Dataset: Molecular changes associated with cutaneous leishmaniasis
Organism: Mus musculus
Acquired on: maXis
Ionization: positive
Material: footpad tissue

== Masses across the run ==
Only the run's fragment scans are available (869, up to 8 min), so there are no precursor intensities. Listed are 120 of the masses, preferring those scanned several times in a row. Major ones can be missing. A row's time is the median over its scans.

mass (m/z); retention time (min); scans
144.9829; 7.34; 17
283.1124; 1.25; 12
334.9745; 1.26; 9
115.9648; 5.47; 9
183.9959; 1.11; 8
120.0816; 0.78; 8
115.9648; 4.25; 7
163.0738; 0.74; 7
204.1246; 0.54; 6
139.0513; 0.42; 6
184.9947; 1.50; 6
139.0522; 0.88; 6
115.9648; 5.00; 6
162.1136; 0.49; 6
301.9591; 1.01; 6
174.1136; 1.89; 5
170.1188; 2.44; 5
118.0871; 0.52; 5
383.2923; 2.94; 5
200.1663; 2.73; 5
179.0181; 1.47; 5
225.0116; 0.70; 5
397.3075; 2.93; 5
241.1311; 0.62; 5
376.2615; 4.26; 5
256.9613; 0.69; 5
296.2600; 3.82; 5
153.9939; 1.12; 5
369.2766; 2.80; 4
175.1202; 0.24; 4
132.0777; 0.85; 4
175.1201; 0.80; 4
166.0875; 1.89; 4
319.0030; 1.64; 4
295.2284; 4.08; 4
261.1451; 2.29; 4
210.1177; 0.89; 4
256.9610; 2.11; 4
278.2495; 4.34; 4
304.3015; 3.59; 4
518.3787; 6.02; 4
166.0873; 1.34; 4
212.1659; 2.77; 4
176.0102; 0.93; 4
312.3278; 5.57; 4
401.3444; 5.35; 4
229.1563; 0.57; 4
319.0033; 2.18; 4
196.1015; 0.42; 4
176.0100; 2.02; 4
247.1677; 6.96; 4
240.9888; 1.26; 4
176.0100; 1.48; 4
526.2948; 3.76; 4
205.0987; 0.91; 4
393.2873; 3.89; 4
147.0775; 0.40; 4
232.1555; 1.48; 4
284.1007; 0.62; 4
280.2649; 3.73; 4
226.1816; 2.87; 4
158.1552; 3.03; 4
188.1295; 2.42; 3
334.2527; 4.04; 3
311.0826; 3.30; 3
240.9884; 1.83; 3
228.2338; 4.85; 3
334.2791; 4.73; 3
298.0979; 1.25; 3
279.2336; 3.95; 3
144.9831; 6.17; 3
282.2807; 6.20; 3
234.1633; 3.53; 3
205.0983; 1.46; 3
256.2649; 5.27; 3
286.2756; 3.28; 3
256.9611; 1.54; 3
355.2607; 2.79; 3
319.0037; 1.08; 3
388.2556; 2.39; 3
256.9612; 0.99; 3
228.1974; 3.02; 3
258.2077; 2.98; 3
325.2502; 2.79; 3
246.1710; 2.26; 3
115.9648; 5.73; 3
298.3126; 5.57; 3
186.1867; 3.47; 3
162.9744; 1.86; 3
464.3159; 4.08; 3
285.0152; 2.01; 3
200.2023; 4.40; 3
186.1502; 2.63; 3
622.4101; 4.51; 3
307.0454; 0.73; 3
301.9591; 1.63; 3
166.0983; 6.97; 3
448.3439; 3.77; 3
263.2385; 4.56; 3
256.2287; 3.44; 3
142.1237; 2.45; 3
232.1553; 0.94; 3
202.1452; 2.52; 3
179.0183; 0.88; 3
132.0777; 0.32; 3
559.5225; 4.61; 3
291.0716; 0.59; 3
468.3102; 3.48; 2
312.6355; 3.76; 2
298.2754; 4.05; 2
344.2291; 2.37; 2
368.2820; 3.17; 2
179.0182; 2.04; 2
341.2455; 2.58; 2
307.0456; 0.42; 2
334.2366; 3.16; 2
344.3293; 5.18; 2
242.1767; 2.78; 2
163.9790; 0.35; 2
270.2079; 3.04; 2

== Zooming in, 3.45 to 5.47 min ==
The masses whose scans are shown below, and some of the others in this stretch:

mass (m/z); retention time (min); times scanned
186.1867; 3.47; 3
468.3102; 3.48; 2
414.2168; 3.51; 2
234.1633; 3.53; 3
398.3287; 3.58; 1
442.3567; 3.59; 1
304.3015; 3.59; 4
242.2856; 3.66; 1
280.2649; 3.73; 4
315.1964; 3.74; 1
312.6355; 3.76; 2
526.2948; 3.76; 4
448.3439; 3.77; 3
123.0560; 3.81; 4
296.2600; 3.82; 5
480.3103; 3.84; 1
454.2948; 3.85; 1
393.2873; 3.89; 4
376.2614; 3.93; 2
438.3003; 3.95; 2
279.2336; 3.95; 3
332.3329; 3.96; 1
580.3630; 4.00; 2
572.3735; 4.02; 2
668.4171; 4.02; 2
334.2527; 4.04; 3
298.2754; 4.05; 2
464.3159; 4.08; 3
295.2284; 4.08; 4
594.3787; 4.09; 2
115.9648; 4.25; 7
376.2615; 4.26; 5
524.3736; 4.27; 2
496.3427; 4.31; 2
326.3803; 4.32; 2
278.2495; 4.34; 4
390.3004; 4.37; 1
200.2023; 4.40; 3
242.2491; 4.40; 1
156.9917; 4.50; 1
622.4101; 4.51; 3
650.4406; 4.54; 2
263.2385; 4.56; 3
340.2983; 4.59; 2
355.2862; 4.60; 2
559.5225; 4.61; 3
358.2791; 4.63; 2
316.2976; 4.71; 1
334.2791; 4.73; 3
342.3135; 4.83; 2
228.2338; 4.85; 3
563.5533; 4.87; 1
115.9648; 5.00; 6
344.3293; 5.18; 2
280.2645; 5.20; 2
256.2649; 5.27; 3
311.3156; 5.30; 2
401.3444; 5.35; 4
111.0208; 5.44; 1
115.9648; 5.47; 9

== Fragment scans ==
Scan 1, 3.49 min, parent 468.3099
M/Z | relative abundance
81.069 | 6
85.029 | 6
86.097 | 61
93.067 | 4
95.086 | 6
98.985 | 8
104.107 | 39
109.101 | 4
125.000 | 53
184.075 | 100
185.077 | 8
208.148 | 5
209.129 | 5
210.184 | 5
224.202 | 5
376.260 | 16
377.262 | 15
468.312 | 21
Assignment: Level 3: LPC 14:0 | C22H46NO7P | [M+H]+.
Annotated peaks:
- 81.069: C6H9+
- 85.029: C4H5O2+
- 86.097: C5H12N+
- 95.086: C7H11+
- 98.985: H4O4P+
- 104.107: C5H14NO+
- 109.101: C8H13+
- 125.000: C2H6O4P+
- 209.129: C9H22O3P+
- 210.184: C13H24NO+
- 224.202: C14H26NO+
- 376.260: C19H39NO4P+
- 468.312: C22H47NO7P+ precursor

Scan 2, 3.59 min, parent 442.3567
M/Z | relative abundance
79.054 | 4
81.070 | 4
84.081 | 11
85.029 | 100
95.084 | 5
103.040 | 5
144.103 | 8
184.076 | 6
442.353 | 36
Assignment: Low-mass fragments fit 84.081 C5H10N+. Formula candidates: C25H48NO5+ 0.14.

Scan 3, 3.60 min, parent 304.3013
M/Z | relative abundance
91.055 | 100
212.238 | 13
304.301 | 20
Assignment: [M]+ of C21H38N: Benzododecinium, CCCCCCCCCCCC[N+](C)(C)Cc1ccccc1, or an isomer much like it. Confidence 0.96. Likely class: Benzene and substituted derivatives.
Annotated peaks:
- 91.055: C7H7+
- 212.238: C14H30N+
- 304.301: C21H38N+ precursor

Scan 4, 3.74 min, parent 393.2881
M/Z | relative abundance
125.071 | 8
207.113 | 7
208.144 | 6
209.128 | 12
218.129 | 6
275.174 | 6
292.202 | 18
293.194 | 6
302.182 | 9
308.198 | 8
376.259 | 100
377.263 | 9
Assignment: [M+NH4]+ of C21H33N3O3; best candidate, uncertain: CC(C)(C)C(=O)Nc1cc(NC(=O)C(C)(C)C)cc(NC(=O)C(C)(C)C)c1. Confidence 0.63. Likely class: Benzene and substituted derivatives.
Annotated peaks:
- 125.071: C6H9N2O+
- 207.113: C11H15N2O2+
- 208.144: C11H18N3O+
- 209.128: C11H17N2O2+
- 218.129: C12H16N3O+
- 275.174: C16H23N2O2+
- 292.202: C16H26N3O2+
- 308.198: C16H26N3O3+
- 376.259: C21H34N3O3+
Candidates for C21H33N3O3 [M+NH4]+, with the chance of each:
- CC(C)(C)C(=O)Nc1cc(NC(=O)C(C)(C)C)cc(NC(=O)C(C)(C)C)c1 (63%)
- N-[3,5-bis(2-methylbutanoylamino)phenyl]-2-methylbutanamide, CCC(C)C(=O)Nc1cc(NC(=O)C(C)CC)cc(NC(=O)C(C)CC)c1 (5%)
- none of these (32%)

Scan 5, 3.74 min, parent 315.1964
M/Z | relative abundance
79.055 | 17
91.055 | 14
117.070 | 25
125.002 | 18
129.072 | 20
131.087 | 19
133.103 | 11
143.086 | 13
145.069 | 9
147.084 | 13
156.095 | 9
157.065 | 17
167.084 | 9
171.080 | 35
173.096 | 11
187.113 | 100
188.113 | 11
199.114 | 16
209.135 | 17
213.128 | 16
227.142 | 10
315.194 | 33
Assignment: Ion C20H27O3+, likely [M+H]+ of C20H26O3; structure open. This scan alone may not settle the call. Confidence 0.77.
Annotated peaks:
- 79.055: C6H7+
- 91.055: C7H7+
- 117.070: C9H9+
- 131.087: C10H11+
- 133.103: C10H13+
- 143.086: C11H11+
- 157.065: C11H9O+
- 171.080: C12H11O+
- 173.096: C12H13O+
- 187.113: C13H15O+
- 199.114: C14H15O+
- 209.135: C16H17+
- 213.128: C15H17O+
- 227.142: C16H19O+
- 315.194: C20H27O3+ precursor
Candidates for C20H26O3 [M+H]+, with the chance of each:
- CC(C)c1ccc2c(c1)C(=O)CC1C(C)(C(=O)O)CCCC21C (35%)
- none of these (65%)

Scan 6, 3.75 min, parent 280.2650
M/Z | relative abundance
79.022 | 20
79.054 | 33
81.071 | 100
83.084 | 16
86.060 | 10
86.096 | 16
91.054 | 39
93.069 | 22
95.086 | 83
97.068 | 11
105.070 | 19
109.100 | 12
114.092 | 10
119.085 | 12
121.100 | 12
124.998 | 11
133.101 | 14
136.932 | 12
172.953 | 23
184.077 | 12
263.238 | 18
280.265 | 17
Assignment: The ion is C18H34NO+. Confidence 0.99.
Annotated peaks:
- 79.054: C6H7+
- 81.071: C6H9+
- 83.084: C6H11+
- 86.060: C4H8NO+
- 86.096: C5H12N+
- 91.054: C7H7+
- 93.069: C7H9+
- 95.086: C7H11+
- 105.070: C8H9+
- 109.100: C8H13+
- 114.092: C6H12NO+
- 119.085: C9H11+
- 121.100: C9H13+
- 133.101: C10H13+
- 263.238: C18H31O+
- 280.265: C18H34NO+ precursor

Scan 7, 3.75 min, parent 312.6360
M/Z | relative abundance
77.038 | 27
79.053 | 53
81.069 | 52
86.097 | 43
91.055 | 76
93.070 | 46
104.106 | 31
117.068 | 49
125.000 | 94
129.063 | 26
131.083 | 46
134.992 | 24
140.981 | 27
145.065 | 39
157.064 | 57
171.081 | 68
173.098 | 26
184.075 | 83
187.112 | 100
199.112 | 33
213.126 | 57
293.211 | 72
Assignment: Low-mass fragments fit 104.106 C5H14NO+, 86.097 C5H12N+.

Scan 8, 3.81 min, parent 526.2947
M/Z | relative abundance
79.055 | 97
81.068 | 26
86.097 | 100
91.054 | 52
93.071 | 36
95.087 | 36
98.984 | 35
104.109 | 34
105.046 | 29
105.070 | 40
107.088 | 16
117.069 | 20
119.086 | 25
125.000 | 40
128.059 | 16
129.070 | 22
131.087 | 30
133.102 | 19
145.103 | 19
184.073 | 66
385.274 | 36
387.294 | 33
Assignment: Best ion formula, uncertain: C27H45NO7P+. Confidence 0.52.
Annotated peaks:
- 79.055: C6H7+
- 86.097: C5H12N+
- 91.054: C7H7+
- 93.071: C7H9+
- 95.087: C7H11+
- 98.984: H4O4P+
- 104.109: C5H14NO+
- 105.070: C8H9+
- 107.088: C8H11+
- 117.069: C9H9+
- 119.086: C9H11+
- 125.000: C2H6O4P+
- 129.070: C10H9+
- 131.087: C10H11+
- 133.102: C10H13+
- 145.103: C11H13+
- 184.073: C5H15NO4P+
- 385.274: C25H37O3+
- 387.294: C25H39O3+

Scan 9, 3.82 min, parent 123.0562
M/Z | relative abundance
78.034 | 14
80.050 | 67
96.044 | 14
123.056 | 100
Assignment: [M+H]+ of C6H6N2O, probably Nicotinamide, NC(=O)c1cccnc1. Confidence 0.76. Likely class: Pyridines and derivatives. This scan alone may not settle the call.
Annotated peaks:
- 78.034: C5H4N+
- 80.050: C5H6N+
- 96.044: C5H6NO+
- 123.056: C6H7N2O+ precursor
Candidates for C6H6N2O [M+H]+, with the chance of each:
- Nicotinamide, NC(=O)c1cccnc1 (76%)
- none of these (24%)

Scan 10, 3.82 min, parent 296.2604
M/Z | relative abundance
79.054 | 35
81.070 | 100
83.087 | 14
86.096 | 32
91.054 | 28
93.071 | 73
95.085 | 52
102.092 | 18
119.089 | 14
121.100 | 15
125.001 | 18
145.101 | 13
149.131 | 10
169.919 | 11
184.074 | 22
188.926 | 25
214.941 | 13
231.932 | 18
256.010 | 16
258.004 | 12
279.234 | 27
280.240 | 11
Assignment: Best ion formula, uncertain: C18H34NO2+. Confidence 0.86.
Annotated peaks:
- 79.054: C6H7+
- 81.070: C6H9+
- 83.087: C6H11+
- 86.096: C5H12N+
- 91.054: C7H7+
- 93.071: C7H9+
- 95.085: C7H11+
- 102.092: C5H12NO+
- 121.100: C9H13+
- 145.101: C11H13+
- 149.131: C11H17+
- 279.234: C18H31O2+

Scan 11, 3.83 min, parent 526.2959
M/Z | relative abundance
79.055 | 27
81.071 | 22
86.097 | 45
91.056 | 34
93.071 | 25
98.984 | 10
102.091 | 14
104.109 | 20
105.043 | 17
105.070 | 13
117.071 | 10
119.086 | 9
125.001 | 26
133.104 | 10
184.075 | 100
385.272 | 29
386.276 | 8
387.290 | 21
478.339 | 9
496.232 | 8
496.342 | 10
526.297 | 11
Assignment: Best ion formula, uncertain: C27H45NO7P+. Confidence 0.52.
Annotated peaks:
- 79.055: C6H7+
- 81.071: C6H9+
- 86.097: C5H12N+
- 91.056: C7H7+
- 93.071: C7H9+
- 98.984: H4O4P+
- 102.091: C5H12NO+
- 104.109: C5H14NO+
- 105.070: C8H9+
- 117.071: C9H9+
- 119.086: C9H11+
- 125.001: C2H6O4P+
- 387.290: C25H39O3+
- 526.297: C27H45NO7P+ precursor

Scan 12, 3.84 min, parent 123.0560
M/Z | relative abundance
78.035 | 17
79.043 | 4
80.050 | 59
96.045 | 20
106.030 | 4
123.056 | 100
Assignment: [M+H]+ of C6H6N2O, probably Nicotinamide, NC(=O)c1cccnc1. Confidence 0.90.
Annotated peaks:
- 78.035: C5H4N+
- 80.050: C5H6N+
- 96.045: C5H6NO+
- 106.030: C6H4NO+
- 123.056: C6H7N2O+ precursor
Candidates for C6H6N2O [M+H]+, with the chance of each:
- Nicotinamide, NC(=O)c1cccnc1 (90%)
- none of these (10%)

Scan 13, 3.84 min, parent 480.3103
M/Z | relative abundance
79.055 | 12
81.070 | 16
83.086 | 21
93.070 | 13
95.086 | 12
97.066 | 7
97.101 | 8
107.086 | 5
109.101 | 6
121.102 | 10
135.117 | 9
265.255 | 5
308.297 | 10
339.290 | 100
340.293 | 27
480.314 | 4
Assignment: lysophosphatidylethanolamine; LPE 18:1; C23H46NO7P; [M+H]+.
Annotated peaks:
- 79.055: C6H7+
- 81.070: C6H9+
- 83.086: C6H11+
- 93.070: C7H9+
- 95.086: C7H11+
- 97.066: C6H9O+
- 97.101: C7H13+
- 107.086: C8H11+
- 109.101: C8H13+
- 121.102: C9H13+
- 135.117: C10H15+
- 265.255: C18H33O+
- 308.297: C20H38NO+
- 339.290: C21H39O3+
- 480.314: C23H47NO7P+ precursor

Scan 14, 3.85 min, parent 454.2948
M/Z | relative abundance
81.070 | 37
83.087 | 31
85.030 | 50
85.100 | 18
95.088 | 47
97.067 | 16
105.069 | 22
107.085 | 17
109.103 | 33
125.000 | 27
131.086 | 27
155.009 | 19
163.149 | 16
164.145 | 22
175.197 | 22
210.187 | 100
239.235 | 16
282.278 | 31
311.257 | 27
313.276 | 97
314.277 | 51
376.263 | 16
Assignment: [M+H]+ of LPE 16:0, C21H44NO7P (rule-based lipid annotation).
Annotated peaks:
- 81.070: C6H9+
- 83.087: C6H11+
- 85.030: C4H5O2+
- 85.100: C6H13+
- 95.088: C7H11+
- 105.069: C8H9+
- 107.085: C8H11+
- 109.103: C8H13+
- 131.086: C10H11+
- 155.009: C3H8O5P+
- 163.149: C12H19+
- 164.145: C11H18N+
- 210.187: C13H24NO+
- 239.235: C16H31O+
- 282.278: C18H36NO+
- 311.257: C19H35O3+
- 313.276: C19H37O3+
- 376.263: C19H39NO4P+

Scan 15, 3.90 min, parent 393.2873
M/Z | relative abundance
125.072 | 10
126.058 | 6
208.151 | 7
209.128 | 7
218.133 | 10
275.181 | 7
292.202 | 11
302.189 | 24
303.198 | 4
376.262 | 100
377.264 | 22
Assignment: [M+NH4]+ of C21H33N3O3; best candidate, uncertain: CC(C)(C)C(=O)Nc1cc(NC(=O)C(C)(C)C)cc(NC(=O)C(C)(C)C)c1. Confidence 0.63. Likely class: Benzene and substituted derivatives.
Annotated peaks:
- 125.072: C6H9N2O+
- 209.128: C11H17N2O2+
- 292.202: C16H26N3O2+
- 303.198: C19H27O3+
- 376.262: C21H34N3O3+
Candidates for C21H33N3O3 [M+NH4]+, with the chance of each:
- CC(C)(C)C(=O)Nc1cc(NC(=O)C(C)(C)C)cc(NC(=O)C(C)(C)C)c1 (63%)
- N-[3,5-bis(2-methylbutanoylamino)phenyl]-2-methylbutanamide, CCC(C)C(=O)Nc1cc(NC(=O)C(C)CC)cc(NC(=O)C(C)CC)c1 (5%)
- none of these (32%)

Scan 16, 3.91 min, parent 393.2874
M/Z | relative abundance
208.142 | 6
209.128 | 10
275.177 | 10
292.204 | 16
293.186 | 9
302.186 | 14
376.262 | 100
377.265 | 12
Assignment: [M+NH4]+ of C21H33N3O3; best candidate, uncertain: CC(C)(C)C(=O)Nc1cc(NC(=O)C(C)(C)C)cc(NC(=O)C(C)(C)C)c1. Confidence 0.62. Likely class: Benzene and substituted derivatives.
Annotated peaks:
- 209.128: C11H17N2O2+
- 275.177: C16H23N2O2+
- 292.204: C16H26N3O2+
- 293.186: C16H25N2O3+
- 376.262: C21H34N3O3+
Candidates for C21H33N3O3 [M+NH4]+, with the chance of each:
- CC(C)(C)C(=O)Nc1cc(NC(=O)C(C)(C)C)cc(NC(=O)C(C)(C)C)c1 (62%)
- N-[3,5-bis(2-methylbutanoylamino)phenyl]-2-methylbutanamide, CCC(C)C(=O)Nc1cc(NC(=O)C(C)CC)cc(NC(=O)C(C)CC)c1 (5%)
- none of these (33%)

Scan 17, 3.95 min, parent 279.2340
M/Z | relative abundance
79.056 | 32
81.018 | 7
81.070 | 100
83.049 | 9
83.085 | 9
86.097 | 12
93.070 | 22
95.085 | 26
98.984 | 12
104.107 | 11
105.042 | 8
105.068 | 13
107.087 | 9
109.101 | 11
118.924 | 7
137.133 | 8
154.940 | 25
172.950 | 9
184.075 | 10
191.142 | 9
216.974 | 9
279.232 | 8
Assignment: Low-mass fragments fit 107.087 C8H11+, 86.097 C5H12N+, 83.085 C6H11+, 79.056 C6H7+.

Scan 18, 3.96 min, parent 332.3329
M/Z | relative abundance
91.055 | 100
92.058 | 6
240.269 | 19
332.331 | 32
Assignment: [M]+ of C23H42N: Benzyl-dimethyl-tetradecylammonium, CCCCCCCCCCCCCC[N+](C)(C)Cc1ccccc1, or an isomer much like it. Confidence 0.93. Likely class: Benzene and substituted derivatives.
Annotated peaks:
- 91.055: C7H7+
- 240.269: C16H34N+
- 332.331: C23H42N+ precursor

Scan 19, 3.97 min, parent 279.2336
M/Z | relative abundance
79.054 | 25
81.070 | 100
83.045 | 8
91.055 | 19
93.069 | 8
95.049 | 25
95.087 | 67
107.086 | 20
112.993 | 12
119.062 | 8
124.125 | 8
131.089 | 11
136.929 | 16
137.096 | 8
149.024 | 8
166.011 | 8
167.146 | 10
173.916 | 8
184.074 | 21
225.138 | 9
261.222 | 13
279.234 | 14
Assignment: The ion is C18H31O2+. Confidence 0.92.
Annotated peaks:
- 79.054: C6H7+
- 81.070: C6H9+
- 91.055: C7H7+
- 93.069: C7H9+
- 95.049: C6H7O+
- 95.087: C7H11+
- 107.086: C8H11+
- 137.096: C9H13O+
- 261.222: C18H29O+
- 279.234: C18H31O2+ precursor

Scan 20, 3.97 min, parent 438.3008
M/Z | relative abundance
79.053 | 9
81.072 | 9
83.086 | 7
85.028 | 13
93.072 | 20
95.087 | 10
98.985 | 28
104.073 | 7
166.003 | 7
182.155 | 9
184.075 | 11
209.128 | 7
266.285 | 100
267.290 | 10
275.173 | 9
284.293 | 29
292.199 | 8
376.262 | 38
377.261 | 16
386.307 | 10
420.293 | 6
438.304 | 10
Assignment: Best ion formula, uncertain: C21H45NO6P+. Confidence 0.55.
Annotated peaks:
- 79.053: C6H7+
- 83.086: C6H11+
- 85.028: C4H5O2+
- 93.072: C7H9+
- 95.087: C7H11+
- 98.985: H4O4P+
- 104.073: C4H10NO2+
- 182.155: C11H20NO+
- 209.128: C9H22O3P+
- 266.285: C18H36N+
- 284.293: C18H38NO+
- 376.262: C19H39NO4P+
- 420.293: C21H43NO5P+
- 438.304: C21H45NO6P+ precursor

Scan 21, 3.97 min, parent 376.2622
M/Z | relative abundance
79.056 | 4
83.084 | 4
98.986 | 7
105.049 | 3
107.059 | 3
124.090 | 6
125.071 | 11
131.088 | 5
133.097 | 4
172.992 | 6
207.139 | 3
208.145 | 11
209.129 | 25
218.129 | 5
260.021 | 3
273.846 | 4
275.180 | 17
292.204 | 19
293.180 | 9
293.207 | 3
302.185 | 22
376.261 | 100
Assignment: This mass peaks at the same time as that of scan 4, and the two masses fit one molecule, C21H33N3O3, as [M+NH4]+ there and [M+H]+ here. The ion is then C21H34N3O3+.
Annotated peaks:
- 79.056: C6H7+
- 125.071: C6H9N2O+
- 133.097: C5H13N2O2+
- 207.139: C13H19O2+
- 208.145: C11H18N3O+
- 209.129: C11H17N2O2+
- 218.129: C12H16N3O+
- 302.185: C17H24N3O2+
- 376.261: C21H34N3O3+ precursor
Candidates for C21H33N3O3 [M+H]+, with the chance of each:
- CC(C)(C)C(=O)Nc1cc(NC(=O)C(C)(C)C)cc(NC(=O)C(C)(C)C)c1 (27%)
- none of these (73%)

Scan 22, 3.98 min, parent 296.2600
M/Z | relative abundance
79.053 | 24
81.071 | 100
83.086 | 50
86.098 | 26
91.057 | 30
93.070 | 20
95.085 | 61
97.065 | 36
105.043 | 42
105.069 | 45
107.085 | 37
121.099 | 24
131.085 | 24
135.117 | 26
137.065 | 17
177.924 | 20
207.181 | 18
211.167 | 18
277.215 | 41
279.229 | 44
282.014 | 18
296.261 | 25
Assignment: Best ion formula, uncertain: C18H34NO2+. Confidence 0.83.
Annotated peaks:
- 81.071: C6H9+
- 83.086: C6H11+
- 86.098: C5H12N+
- 93.070: C7H9+
- 95.085: C7H11+
- 97.065: C6H9O+
- 105.069: C8H9+
- 107.085: C8H11+
- 131.085: C10H11+
- 135.117: C10H15+
- 279.229: C18H31O2+
- 296.261: C18H34NO2+ precursor
Candidates for C18H33NO2 [M+H]+, with the chance of each:
- Linoleyl hydroxamic acid, CCCCCC=CCC=CCCCCCCCC(=O)NO (14%)
- none of these (86%)

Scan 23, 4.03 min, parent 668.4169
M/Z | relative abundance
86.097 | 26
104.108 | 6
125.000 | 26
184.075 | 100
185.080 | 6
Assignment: Low-mass fragments fit 104.108 C5H14NO+, 86.097 C5H12N+.

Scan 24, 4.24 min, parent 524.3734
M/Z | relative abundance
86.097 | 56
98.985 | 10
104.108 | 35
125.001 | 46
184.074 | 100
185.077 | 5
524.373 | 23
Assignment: LPC 18:0, C26H54NO7P, [M+H]+; lysophosphatidylcholine by its class-specific fragments.
Annotated peaks:
- 86.097: C5H12N+
- 98.985: H4O4P+
- 104.108: C5H14NO+
- 125.001: C2H6O4P+
- 524.373: C26H55NO7P+ precursor

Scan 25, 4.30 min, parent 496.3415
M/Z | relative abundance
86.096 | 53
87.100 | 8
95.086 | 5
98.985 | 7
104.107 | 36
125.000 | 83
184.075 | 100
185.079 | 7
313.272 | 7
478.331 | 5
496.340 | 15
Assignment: Lipid: LPC 16:0 (C24H50NO7P, [M+H]+).
Annotated peaks:
- 86.096: C5H12N+
- 95.086: C7H11+
- 98.985: H4O4P+
- 104.107: C5H14NO+
- 125.000: C2H6O4P+
- 313.272: C19H37O3+
- 478.331: C24H49NO6P+
- 496.340: C24H51NO7P+ precursor

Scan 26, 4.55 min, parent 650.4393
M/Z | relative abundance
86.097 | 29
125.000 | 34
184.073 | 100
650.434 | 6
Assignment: Tentatively the lipid PC 25:1;O (C33H65NO9P, [M]+). Confidence 0.67.
Annotated peaks:
- 86.097: C5H12N+
- 125.000: C2H6O4P+
- 184.073: C5H15NO4P+
- 650.434: C33H65NO9P+ precursor

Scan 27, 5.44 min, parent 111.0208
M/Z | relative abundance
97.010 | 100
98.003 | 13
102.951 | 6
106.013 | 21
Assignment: Best ion formula, uncertain: C3H8ClO2+. Some main peaks are unassigned, so the spectrum may be mixed.

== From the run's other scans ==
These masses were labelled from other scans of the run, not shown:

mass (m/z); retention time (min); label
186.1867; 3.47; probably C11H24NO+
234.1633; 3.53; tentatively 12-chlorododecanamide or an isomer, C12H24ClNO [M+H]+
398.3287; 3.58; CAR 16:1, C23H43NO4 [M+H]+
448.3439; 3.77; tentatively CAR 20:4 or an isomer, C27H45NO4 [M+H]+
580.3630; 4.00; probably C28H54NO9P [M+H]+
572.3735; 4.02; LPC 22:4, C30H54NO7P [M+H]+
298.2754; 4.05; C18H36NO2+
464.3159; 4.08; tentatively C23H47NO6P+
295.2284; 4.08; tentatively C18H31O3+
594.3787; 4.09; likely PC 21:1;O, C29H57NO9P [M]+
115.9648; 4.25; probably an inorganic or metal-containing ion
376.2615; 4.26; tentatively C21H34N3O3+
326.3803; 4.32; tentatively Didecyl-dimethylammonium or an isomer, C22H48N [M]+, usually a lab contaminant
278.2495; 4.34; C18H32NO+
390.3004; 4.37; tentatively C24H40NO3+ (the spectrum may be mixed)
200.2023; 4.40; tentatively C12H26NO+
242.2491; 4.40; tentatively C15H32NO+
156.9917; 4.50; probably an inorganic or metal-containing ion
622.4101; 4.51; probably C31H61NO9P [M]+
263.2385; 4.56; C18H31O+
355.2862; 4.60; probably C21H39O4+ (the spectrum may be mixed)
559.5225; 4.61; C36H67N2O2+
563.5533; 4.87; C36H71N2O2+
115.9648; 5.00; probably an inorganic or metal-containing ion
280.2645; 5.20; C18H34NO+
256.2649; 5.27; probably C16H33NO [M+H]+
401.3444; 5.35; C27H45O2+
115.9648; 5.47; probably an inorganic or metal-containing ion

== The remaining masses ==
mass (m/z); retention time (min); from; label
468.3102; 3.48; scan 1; LPC 14:0, C22H46NO7P [M+H]+
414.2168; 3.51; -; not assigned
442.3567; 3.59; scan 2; not assigned
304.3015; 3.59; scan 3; Benzododecinium or an isomer, C21H38N [M]+, usually a lab contaminant
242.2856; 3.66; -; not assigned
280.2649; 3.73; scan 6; C18H34NO+
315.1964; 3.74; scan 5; probably C20H26O3 [M+H]+
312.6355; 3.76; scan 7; not assigned
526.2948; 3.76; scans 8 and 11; tentatively C27H45NO7P+
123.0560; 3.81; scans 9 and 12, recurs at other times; likely Nicotinamide, C6H6N2O [M+H]+ (perhaps background, or a peak's tail)
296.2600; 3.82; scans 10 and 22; tentatively C18H34NO2+
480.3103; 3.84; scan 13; LPE 18:1, C23H46NO7P [M+H]+
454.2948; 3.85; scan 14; LPE 16:0, C21H44NO7P [M+H]+
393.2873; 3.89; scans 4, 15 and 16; tentatively CC(C)(C)C(=O)Nc1cc(NC(=O)C(C)(C)C)cc(NC(=O)C(C)(C)C)c1, C21H33N3O3 [M+NH4]+, usually a lab contaminant
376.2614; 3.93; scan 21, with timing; probably [M+H]+ of the molecule that gives 393.2873 (C21H33N3O3), usually a lab contaminant
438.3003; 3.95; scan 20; tentatively C21H45NO6P+
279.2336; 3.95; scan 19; C18H31O2+
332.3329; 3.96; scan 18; Benzyl-dimethyl-tetradecylammonium or an isomer, C23H42N [M]+, usually a lab contaminant
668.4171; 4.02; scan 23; not assigned
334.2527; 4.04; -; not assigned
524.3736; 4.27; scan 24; LPC 18:0, C26H54NO7P [M+H]+
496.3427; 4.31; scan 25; LPC 16:0, C24H50NO7P [M+H]+
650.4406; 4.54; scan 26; tentatively PC 25:1;O, C33H65NO9P [M]+
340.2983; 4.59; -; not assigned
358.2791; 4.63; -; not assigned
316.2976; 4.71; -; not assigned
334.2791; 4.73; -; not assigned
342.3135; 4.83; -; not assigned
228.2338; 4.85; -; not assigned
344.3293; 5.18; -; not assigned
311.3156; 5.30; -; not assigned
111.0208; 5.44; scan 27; tentatively C3H8ClO2+ (the spectrum may be mixed)

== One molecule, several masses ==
- At 3.89 min, 2 masses probably come from one molecule, tentatively CC(C)(C)C(=O)Nc1cc(NC(=O)C(C)(C)C)cc(NC(=O)C(C)(C)C)c1 (C21H33N3O3), usually a lab contaminant: 393.2873 [M+NH4]+ and 376.2614 [M+H]+.